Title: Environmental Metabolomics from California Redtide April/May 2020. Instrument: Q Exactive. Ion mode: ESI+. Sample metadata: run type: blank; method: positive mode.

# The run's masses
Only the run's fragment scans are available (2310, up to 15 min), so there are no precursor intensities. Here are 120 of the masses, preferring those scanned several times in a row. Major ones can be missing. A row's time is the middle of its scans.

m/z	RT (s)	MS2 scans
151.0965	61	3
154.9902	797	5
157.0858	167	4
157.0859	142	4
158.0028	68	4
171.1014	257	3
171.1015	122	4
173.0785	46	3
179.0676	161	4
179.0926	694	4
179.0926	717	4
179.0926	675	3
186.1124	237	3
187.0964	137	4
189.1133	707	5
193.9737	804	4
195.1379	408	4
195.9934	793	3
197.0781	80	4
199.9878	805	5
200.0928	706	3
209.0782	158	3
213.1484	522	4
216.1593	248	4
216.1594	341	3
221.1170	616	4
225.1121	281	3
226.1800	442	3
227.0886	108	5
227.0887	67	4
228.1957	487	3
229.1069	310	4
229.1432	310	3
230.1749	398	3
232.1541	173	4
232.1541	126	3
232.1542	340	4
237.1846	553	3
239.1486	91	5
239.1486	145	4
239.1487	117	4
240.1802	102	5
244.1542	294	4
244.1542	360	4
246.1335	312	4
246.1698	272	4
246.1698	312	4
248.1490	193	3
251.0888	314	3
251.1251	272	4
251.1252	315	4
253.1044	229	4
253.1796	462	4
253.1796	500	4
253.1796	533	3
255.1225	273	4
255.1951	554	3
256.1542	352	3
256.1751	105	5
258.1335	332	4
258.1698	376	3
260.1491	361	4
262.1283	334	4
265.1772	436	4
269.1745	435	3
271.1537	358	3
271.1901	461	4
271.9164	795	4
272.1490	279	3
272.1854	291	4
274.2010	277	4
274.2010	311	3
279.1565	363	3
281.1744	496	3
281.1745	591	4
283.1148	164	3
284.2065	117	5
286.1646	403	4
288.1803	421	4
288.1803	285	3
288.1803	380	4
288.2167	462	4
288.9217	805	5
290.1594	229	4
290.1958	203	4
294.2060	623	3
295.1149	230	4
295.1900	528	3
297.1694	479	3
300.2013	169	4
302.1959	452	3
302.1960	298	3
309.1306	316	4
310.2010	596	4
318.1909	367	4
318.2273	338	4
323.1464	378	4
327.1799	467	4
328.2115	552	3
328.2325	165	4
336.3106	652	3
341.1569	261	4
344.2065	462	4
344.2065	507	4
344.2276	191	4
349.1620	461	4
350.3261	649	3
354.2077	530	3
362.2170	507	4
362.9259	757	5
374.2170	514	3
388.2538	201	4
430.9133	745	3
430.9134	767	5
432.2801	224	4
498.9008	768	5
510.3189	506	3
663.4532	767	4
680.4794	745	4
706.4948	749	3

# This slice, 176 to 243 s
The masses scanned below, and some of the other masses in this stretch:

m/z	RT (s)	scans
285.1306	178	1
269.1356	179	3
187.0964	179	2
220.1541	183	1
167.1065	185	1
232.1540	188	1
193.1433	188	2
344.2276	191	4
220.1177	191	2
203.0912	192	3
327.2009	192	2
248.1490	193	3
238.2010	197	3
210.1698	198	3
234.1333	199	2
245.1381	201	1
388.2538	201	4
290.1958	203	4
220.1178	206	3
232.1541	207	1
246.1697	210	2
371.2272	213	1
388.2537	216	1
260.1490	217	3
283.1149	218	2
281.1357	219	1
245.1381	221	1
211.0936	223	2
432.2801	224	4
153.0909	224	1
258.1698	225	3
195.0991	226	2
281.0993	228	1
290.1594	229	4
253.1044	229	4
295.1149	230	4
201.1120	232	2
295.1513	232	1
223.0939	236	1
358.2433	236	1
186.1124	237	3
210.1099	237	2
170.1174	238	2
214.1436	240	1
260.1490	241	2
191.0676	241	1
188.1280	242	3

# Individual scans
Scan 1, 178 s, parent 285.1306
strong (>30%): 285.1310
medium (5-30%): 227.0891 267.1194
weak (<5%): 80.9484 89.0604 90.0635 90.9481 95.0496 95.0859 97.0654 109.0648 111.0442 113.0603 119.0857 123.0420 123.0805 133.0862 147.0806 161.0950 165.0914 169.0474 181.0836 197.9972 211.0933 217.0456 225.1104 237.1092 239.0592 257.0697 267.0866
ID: Ion C12H22NaO6+, likely [M+Na]+ of C12H22O6; structure open. (p = 0.75).
Candidates for C12H22O6 [M+Na]+, with the chance of each:
1,2:5,6-Di-O-isopropylidene-glucitol, CC1(C)OCC(C(O)C(O)C2COC(C)(C)O2)O1 (0.08)
CC1(C)OCC(C(O)C2OC(C)(C)OC2CO)O1 (0.05)
CC1(C)OC(CO)C(C2OC(C)(C)OC2CO)O1 (0.04)
not listed (0.83)
Peak assignments:
89.0604 C4H9O2+
95.0496 C6H7O+
95.0859 C7H11+
97.0654 C6H9O+
109.0648 C7H9O+
111.0442 C6H7O2+
113.0603 C6H9O2+
119.0857 C9H11+
123.0420 C5H8NaO2+
133.0862 C6H13O3+
147.0806 C10H11O+
161.0950 C9H14NaO+
165.0914 C10H13O2+
169.0474 C6H10NaO4+
181.0836 C8H14NaO3+
225.1104 C10H18NaO4+ (C2H4O2 lost)
227.0891 C9H16NaO5+ (C3H6O lost)
285.1310 C12H22NaO6+ precursor

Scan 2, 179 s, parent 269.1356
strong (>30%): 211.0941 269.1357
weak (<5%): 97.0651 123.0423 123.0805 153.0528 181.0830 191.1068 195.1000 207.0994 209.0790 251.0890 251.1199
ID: Ion C12H22NaO5+, likely [M+Na]+ of C12H22O5; structure open. (p = 0.94). Likely class: Organooxygen compounds.
Peak assignments:
211.0941 C9H16NaO4+ (C3H6O lost)
269.1357 C12H22NaO5+ precursor

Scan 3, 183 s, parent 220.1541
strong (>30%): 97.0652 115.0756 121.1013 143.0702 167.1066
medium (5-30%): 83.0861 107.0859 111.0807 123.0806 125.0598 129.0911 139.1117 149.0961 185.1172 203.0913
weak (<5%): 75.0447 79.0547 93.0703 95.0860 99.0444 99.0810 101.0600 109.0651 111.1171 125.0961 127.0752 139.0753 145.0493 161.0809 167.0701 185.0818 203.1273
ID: Ion C10H22NO4+, likely [M+NH4]+ of C10H18O4; structure open. (p = 0.97).
Peak assignments:
75.0447 C3H7O2+
83.0861 C6H11+
95.0860 C7H11+
97.0652 C6H9O+
107.0859 C8H11+
111.0807 C7H11O+
111.1171 C8H15+
115.0756 C6H11O2+
125.0598 C7H9O2+
129.0911 C7H13O2+ (C3H9NO2 lost)
139.0753 C8H11O2+
139.1117 C9H15O+
143.0702 C7H11O3+
149.0961 C10H13O+
167.1066 C10H15O2+ (2 H2O + NH3 lost)
185.1172 C10H17O3+ (H2O + NH3 lost)

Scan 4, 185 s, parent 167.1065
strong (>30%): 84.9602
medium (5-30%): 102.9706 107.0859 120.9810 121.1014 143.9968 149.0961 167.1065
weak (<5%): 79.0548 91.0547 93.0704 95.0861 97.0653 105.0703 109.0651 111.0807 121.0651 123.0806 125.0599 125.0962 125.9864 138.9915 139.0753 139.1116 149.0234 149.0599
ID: Ion C10H15O2+, likely [M+H]+ of C10H14O2; structure open. Some main peaks are unassigned, so the spectrum may be mixed.

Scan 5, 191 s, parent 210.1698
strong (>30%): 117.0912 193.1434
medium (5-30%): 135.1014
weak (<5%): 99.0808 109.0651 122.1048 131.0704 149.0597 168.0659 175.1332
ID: Ion C9H24NO4+, likely [M+NH4]+ of C9H20O4; structure open. (p = 0.99).
Candidates for C9H20O4 [M+NH4]+, with the chance of each:
1-[2-(2-hydroxypropoxy)propoxy]propan-2-ol, CC(O)COCC(C)OCC(C)O (0.12)
3-[3-(3-hydroxypropoxy)propoxy]propan-1-ol, OCCCOCCCOCCCO (0.08)
not listed (0.80)
Peak assignments:
117.0912 C6H13O2+
135.1014 C6H15O3+ (C3H9NO lost)
193.1434 C9H21O4+ (NH3 lost)

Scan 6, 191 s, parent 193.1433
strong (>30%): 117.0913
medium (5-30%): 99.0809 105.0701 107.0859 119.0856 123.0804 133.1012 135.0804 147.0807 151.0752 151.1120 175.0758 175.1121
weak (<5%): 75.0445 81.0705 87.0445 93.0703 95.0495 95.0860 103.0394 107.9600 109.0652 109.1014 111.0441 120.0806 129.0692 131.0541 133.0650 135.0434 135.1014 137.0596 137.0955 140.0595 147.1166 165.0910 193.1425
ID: Ion C9H21O4+, likely [M+H]+ of C9H20O4; structure open. (p = 0.97). Likely class: Organooxygen compounds.
Peak assignments:
81.0705 C6H9+
99.0809 C6H11O+
105.0701 C8H9+
107.0859 C8H11+
109.0652 C7H9O+
109.1014 C8H13+
117.0913 C6H13O2+ (C3H8O2 lost)
135.1014 C6H15O3+ (C3H6O lost)
193.1425 C9H21O4+ precursor

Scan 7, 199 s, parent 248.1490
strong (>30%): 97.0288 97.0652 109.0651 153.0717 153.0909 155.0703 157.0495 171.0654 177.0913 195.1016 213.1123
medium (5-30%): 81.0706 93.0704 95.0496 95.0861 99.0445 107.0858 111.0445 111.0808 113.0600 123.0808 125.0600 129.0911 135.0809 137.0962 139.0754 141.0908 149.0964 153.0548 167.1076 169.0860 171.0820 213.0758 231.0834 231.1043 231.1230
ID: Ion C11H22NO5+, likely [M+NH4]+ of C11H18O5; structure open. (p = 0.98).
Peak assignments:
81.0706 C6H9+
93.0704 C7H9+
95.0496 C6H7O+
95.0861 C7H11+
97.0288 C5H5O2+
97.0652 C6H9O+
99.0445 C5H7O2+
107.0858 C8H11+
109.0651 C7H9O+
111.0445 C6H7O2+
111.0808 C7H11O+
113.0600 C6H9O2+
125.0600 C7H9O2+
129.0911 C7H13O2+
135.0809 C9H11O+
139.0754 C8H11O2+
141.0908 C8H13O2+
149.0964 C10H13O+
153.0548 C8H9O3+
153.0909 C9H13O2+
155.0703 C8H11O3+
167.1076 C10H15O2+
169.0860 C9H13O3+
171.0654 C8H11O4+
177.0913 C11H13O2+
195.1016 C11H15O3+ (2 H2O + NH3 lost)
213.1123 C11H17O4+ (H2O + NH3 lost)
231.1230 C11H19O5+ (NH3 lost)

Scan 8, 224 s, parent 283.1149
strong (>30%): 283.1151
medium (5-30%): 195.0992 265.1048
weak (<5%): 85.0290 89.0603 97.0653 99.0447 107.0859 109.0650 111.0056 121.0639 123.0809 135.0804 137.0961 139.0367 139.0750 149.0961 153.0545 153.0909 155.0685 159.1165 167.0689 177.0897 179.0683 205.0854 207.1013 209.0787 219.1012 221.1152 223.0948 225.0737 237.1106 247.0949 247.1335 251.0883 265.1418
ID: Ion C12H20NaO6+, likely [M+Na]+ of C12H20O6; structure open. (p = 0.80).
Peak assignments:
85.0290 C4H5O2+
89.0603 C4H9O2+
97.0653 C6H9O+
99.0447 C5H7O2+
107.0859 C8H11+
109.0650 C7H9O+
111.0056 C3H4NaO3+
135.0804 C9H11O+
139.0367 C5H8NaO3+
139.0750 C8H11O2+
149.0961 C10H13O+
153.0545 C8H9O3+
153.0909 C9H13O2+
155.0685 C6H12NaO3+
167.0689 C7H12NaO3+
177.0897 C9H14NaO2+
179.0683 C8H12NaO3+
195.0992 C9H16NaO3+ (C3H4O3 lost)
207.1013 C12H15O3+
209.0787 C9H14NaO4+ (C3H6O2 lost)
221.1152 C11H18NaO3+ (CH2O3 lost)
223.0948 C10H16NaO4+ (C2H4O2 lost)
225.0737 C9H14NaO5+ (C3H6O lost)
237.1106 C11H18NaO4+ (CH2O2 lost)
265.1048 C12H18NaO5+ (H2O lost)
283.1151 C12H20NaO6+ precursor

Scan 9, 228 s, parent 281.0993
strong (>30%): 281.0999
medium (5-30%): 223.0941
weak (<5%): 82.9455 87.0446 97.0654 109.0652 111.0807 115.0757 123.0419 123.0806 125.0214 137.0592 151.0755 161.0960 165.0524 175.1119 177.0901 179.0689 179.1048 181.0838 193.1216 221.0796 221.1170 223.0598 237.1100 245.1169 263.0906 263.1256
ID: Ion C12H18NaO6+, likely [M+Na]+ of C12H18O6; structure open. (p = 0.73).
Peak assignments:
87.0446 C4H7O2+
97.0654 C6H9O+
109.0652 C7H9O+
111.0807 C7H11O+
115.0757 C6H11O2+
123.0419 C5H8NaO2+
125.0214 C4H6NaO3+
161.0960 C11H13O+
165.0524 C7H10NaO3+
177.0901 C9H14NaO2+
179.1048 C9H16NaO2+
181.0838 C8H14NaO3+
221.0796 C10H14NaO4+ (C2H4O2 lost)
223.0941 C10H16NaO4+ (C2H2O2 lost)
237.1100 C11H18NaO4+ (CO2 lost)
263.0906 C12H16NaO5+ (H2O lost)
281.0999 C12H18NaO6+ precursor

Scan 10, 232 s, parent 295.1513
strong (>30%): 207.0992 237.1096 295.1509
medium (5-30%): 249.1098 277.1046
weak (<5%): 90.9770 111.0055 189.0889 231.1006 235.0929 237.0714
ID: Ion formula probably C14H24NaO5+. (p = 0.65).
Peak assignments:
111.0055 C3H4NaO3+
207.0992 C10H16NaO3+ (C4H8O2 lost)
237.1096 C11H18NaO4+ (C3H6O lost)
249.1098 C12H18NaO4+ (C2H6O lost)
295.1509 C14H24NaO5+ precursor

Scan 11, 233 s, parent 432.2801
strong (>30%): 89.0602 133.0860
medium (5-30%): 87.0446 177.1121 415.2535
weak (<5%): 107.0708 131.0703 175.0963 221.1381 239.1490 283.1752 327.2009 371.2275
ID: [M+NH4]+ of C18H38O10; best candidate, uncertain: Nonaethylene glycol, OCCOCCOCCOCCOCCOCCOCCOCCOCCO. (p = 0.56).
Candidates for C18H38O10 [M+NH4]+, with the chance of each:
Nonaethylene glycol, OCCOCCOCCOCCOCCOCCOCCOCCOCCO (0.56)
not listed (0.44)
Peak assignments:
87.0446 C4H7O2+
89.0602 C4H9O2+
133.0860 C6H13O3+
177.1121 C8H17O4+

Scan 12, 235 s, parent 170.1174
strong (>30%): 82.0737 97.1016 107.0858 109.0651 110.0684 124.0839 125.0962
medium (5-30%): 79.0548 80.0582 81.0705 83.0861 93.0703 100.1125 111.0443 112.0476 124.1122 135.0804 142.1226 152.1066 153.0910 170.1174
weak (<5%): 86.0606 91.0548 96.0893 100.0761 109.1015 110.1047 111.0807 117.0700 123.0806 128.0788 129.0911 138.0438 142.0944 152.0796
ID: Ion formula C9H16NO2+; adduct and structure open. (p = 1.00).
Peak assignments:
79.0548 C6H7+ (C3H9NO2 lost)
81.0705 C6H9+ (C3H7NO2 lost)
83.0861 C6H11+ (C3H5NO2 lost)
86.0606 C4H8NO+ (C5H8O lost)
93.0703 C7H9+ (C2H7NO2 lost)
97.1016 C7H13+ (C2H3NO2 lost)
100.1125 C6H14N+ (C3H2O2 lost)
107.0858 C8H11+ (CH5NO2 lost)
109.0651 C7H9O+ (C2H7NO lost)
109.1015 C8H13+ (CH3NO2 lost)
111.0443 C6H7O2+ (C3H9N lost)
124.1122 C8H14N+ (CH2O2 lost)
125.0962 C8H13O+ (CH3NO lost)
135.0804 C9H11O+ (H2O + NH3 lost)
142.1226 C8H16NO+ (CO lost)
152.1066 C9H14NO+ (H2O lost)
153.0910 C9H13O2+ (NH3 lost)
170.1174 C9H16NO2+ precursor

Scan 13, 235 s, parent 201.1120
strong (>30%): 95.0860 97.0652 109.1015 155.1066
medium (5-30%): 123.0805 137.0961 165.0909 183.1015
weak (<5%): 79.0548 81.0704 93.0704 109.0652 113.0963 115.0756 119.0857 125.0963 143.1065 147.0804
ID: Ion C10H17O4+, likely [M+H]+ of C10H16O4; structure open. (p = 0.80).
Peak assignments:
95.0860 C7H11+
97.0652 C6H9O+
109.1015 C8H13+ (C2H4O4 lost)
147.0804 C10H11O+ (3 H2O lost)
155.1066 C9H15O2+ (CH2O2 lost)
165.0909 C10H13O2+ (2 H2O lost)
183.1015 C10H15O3+ (H2O lost)

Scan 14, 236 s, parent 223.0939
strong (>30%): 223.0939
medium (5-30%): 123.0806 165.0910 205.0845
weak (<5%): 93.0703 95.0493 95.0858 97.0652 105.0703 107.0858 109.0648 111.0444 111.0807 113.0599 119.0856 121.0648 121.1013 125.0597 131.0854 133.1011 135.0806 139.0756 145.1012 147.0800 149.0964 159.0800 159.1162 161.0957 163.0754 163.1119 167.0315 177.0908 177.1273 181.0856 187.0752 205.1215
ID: Appears at about the same time as scan 13, and the two masses fit one molecule, C10H16O4, as [M+H]+ there and [M+Na]+ here. The ion is then C10H16NaO4+.
Peak assignments:
93.0703 C7H9+
95.0493 C6H7O+
95.0858 C7H11+
97.0652 C6H9O+
105.0703 C8H9+
107.0858 C8H11+
109.0648 C7H9O+
111.0444 C6H7O2+
111.0807 C7H11O+
113.0599 C6H9O2+
119.0856 C9H11+
121.0648 C8H9O+
125.0597 C7H9O2+ (C3H7NaO2 lost)
131.0854 C10H11+
135.0806 C9H11O+
139.0756 C8H11O2+ (C2H5NaO2 lost)
147.0800 C10H11O+
149.0964 C10H13O+
163.0754 C10H11O2+
165.0910 C10H13O2+
167.0315 C6H8NaO4+ (C4H8 lost)
181.0856 C10H13O3+
205.0845 C10H14NaO3+ (H2O lost)
223.0939 C10H16NaO4+ precursor

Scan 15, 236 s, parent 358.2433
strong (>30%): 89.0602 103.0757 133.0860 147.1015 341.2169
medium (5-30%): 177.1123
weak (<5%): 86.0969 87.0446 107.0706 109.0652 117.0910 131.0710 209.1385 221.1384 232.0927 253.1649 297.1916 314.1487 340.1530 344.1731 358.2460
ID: [M+NH4]+ of C15H32O8, probably COCCOCCOCCOCCOCCOCCOCCO. (p = 0.76).
Candidates for C15H32O8 [M+NH4]+, with the chance of each:
COCCOCCOCCOCCOCCOCCOCCO (0.76)
not listed (0.24)
Peak assignments:
87.0446 C4H7O2+
89.0602 C4H9O2+
103.0757 C5H11O2+ from *CCOCCOC
133.0860 C6H13O3+
147.1015 C7H15O3+ from *CCOCCOCCOC
177.1123 C8H17O4+
358.2460 C15H36NO8+ precursor

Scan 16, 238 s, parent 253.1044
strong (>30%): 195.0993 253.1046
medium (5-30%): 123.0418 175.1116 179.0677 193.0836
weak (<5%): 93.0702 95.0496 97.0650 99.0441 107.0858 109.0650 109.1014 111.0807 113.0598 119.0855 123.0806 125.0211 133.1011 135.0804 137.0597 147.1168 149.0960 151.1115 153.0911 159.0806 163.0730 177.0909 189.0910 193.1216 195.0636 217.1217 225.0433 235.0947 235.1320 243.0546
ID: Ion formula probably C11H18NaO5+. (p = 0.75).
Peak assignments:
107.0858 C8H11+
109.0650 C7H9O+
111.0807 C7H11O+
123.0418 C5H8NaO2+
135.0804 C9H11O+
137.0597 C8H9O2+
153.0911 C9H13O2+
163.0730 C8H12NaO2+ (C3H6O3 lost)
177.0909 C11H13O2+
179.0677 C8H12NaO3+ (C3H6O2 lost)
193.0836 C9H14NaO3+ (C2H4O2 lost)
195.0636 C8H12NaO4+ (C3H6O lost)
195.0993 C9H16NaO3+ (C2H2O2 lost)
253.1046 C11H18NaO5+ precursor

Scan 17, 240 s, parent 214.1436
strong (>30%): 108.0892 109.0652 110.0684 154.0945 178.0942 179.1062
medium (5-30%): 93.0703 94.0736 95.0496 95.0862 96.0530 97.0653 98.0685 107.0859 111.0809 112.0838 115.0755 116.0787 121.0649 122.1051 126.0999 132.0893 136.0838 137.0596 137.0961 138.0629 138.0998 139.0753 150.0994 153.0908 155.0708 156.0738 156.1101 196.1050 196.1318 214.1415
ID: Ion C11H20NO3+, likely [M+NH4]+ of C11H16O3; structure open. Some main peaks are unassigned, so the spectrum may be mixed.

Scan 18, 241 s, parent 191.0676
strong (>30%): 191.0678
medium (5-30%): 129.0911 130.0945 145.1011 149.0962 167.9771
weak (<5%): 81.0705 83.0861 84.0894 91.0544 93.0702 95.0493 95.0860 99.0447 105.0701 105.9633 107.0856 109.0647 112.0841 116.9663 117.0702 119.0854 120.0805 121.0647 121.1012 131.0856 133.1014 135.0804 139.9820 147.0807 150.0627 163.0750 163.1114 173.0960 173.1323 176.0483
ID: Fragments with one fitting formula: 121.0647 C8H9O+, 109.0647 C7H9O+, 107.0856 C8H11+, 105.0701 C8H9+, 99.0447 C5H7O2+, 95.0860 C7H11+, 95.0493 C6H7O+, 93.0702 C7H9+, 91.0544 C7H7+, 83.0861 C6H11+, 81.0705 C6H9+.

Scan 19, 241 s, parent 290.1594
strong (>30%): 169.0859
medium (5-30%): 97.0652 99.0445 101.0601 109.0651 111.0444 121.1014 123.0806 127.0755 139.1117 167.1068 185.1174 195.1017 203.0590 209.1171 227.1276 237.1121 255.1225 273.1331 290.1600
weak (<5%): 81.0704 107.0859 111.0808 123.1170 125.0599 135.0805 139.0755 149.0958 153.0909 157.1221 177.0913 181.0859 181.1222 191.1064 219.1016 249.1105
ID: Ion C13H24NO6+, likely [M+NH4]+ of C13H20O6; structure open. (p = 0.90).
Candidates for C13H20O6 [M+NH4]+, with the chance of each:
6,8-dioxotridecanedioic acid, O=C(O)CCCCC(=O)CC(=O)CCCCC(=O)O (0.05)
CCC1CC(=O)OC(C)CC(=O)OC(C)CC(=O)O1 (0.03)
CC(C)(CC(=O)CC(=O)CC(C)(C)C(=O)O)C(=O)O (in silico) (0.03)
not listed (0.89)
Peak assignments:
97.0652 C6H9O+
99.0445 C5H7O2+
101.0601 C5H9O2+
109.0651 C7H9O+
111.0444 C6H7O2+
123.1170 C9H15+
127.0755 C7H11O2+
139.0755 C8H11O2+
139.1117 C9H15O+
157.1221 C9H17O2+
167.1068 C10H15O2+
169.0859 C9H13O3+
185.1174 C10H17O3+
191.1064 C12H15O2+
195.1017 C11H15O3+
209.1171 C12H17O3+
219.1016 C13H15O3+
227.1276 C12H19O4+ (CH5NO2 lost)
237.1121 C13H17O4+ (2 H2O + NH3 lost)
255.1225 C13H19O5+ (H2O + NH3 lost)
273.1331 C13H21O6+ (NH3 lost)
290.1600 C13H24NO6+ precursor

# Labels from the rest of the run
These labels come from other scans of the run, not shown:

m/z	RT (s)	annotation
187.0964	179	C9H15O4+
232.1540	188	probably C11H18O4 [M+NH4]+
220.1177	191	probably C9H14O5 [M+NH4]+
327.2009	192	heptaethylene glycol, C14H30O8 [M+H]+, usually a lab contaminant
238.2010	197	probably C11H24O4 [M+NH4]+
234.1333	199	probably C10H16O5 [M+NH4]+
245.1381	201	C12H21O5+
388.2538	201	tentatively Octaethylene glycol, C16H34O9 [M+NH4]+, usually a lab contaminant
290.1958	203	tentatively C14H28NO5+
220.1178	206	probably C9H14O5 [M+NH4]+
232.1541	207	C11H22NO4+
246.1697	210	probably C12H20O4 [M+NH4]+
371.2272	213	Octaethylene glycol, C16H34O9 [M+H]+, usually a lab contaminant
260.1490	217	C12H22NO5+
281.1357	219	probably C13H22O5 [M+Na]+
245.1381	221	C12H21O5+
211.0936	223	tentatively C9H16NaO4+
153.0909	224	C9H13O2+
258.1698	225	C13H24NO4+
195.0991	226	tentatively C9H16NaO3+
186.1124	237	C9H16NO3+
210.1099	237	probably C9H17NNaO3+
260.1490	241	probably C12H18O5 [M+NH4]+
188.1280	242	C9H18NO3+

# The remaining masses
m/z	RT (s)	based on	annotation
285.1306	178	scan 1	probably C12H22O6 [M+Na]+
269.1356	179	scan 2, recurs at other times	probably C12H22O5 [M+Na]+ (perhaps background, or a peak's tail)
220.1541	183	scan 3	probably C10H18O4 [M+NH4]+
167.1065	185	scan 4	probably C10H14O2 [M+H]+ (the spectrum may be mixed)
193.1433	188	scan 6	probably C9H20O4 [M+H]+
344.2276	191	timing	probably [M+NH4]+ of the molecule that gives 327.2009 (heptaethylene glycol), usually a lab contaminant
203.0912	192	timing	probably [M+H]+ of the molecule that gives 220.1177 (C9H14O5)
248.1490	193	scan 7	probably C11H18O5 [M+NH4]+
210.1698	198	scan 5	probably C9H20O4 [M+NH4]+
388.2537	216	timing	probably [M+NH4]+ of the molecule that gives 371.2272 (Octaethylene glycol), usually a lab contaminant
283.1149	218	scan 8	probably C12H20O6 [M+Na]+
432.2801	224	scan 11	tentatively Nonaethylene glycol, C18H38O10 [M+NH4]+, usually a lab contaminant
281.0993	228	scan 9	probably C12H18O6 [M+Na]+
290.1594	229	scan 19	probably C13H20O6 [M+NH4]+
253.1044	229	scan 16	tentatively C11H18NaO5+
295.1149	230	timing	probably [M+Na]+ of the molecule that gives 290.1594 (C13H20O6)
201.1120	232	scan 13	probably C10H16O4 [M+H]+
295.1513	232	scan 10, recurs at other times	tentatively C14H24NaO5+ (perhaps background, or a peak's tail)
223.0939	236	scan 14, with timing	probably [M+Na]+ of the molecule that gives 201.1120 (C10H16O4)
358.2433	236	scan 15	likely COCCOCCOCCOCCOCCOCCOCCO, C15H32O8 [M+NH4]+, usually a lab contaminant
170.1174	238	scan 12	C9H16NO2+
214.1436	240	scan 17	probably C11H16O3 [M+NH4]+ (the spectrum may be mixed)
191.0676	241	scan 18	no label

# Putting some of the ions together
- At 191 s, 2 masses probably come from one molecule, C9H14O5: 220.1177 [M+NH4]+ and 203.0912 [M+H]+.
- At 192 s, 2 masses probably come from one molecule, heptaethylene glycol (C14H30O8), usually a lab contaminant: 327.2009 [M+H]+ and 344.2276 [M+NH4]+.
- At 213 s, 2 masses probably come from one molecule, Octaethylene glycol (C16H34O9), usually a lab contaminant: 371.2272 [M+H]+ and 388.2537 [M+NH4]+.
- At 229 s, 2 masses probably come from one molecule, C13H20O6: 290.1594 [M+NH4]+ and 295.1149 [M+Na]+.
- At 232 s, 2 masses probably come from one molecule, C10H16O4: 201.1120 [M+H]+ and 223.0939 [M+Na]+.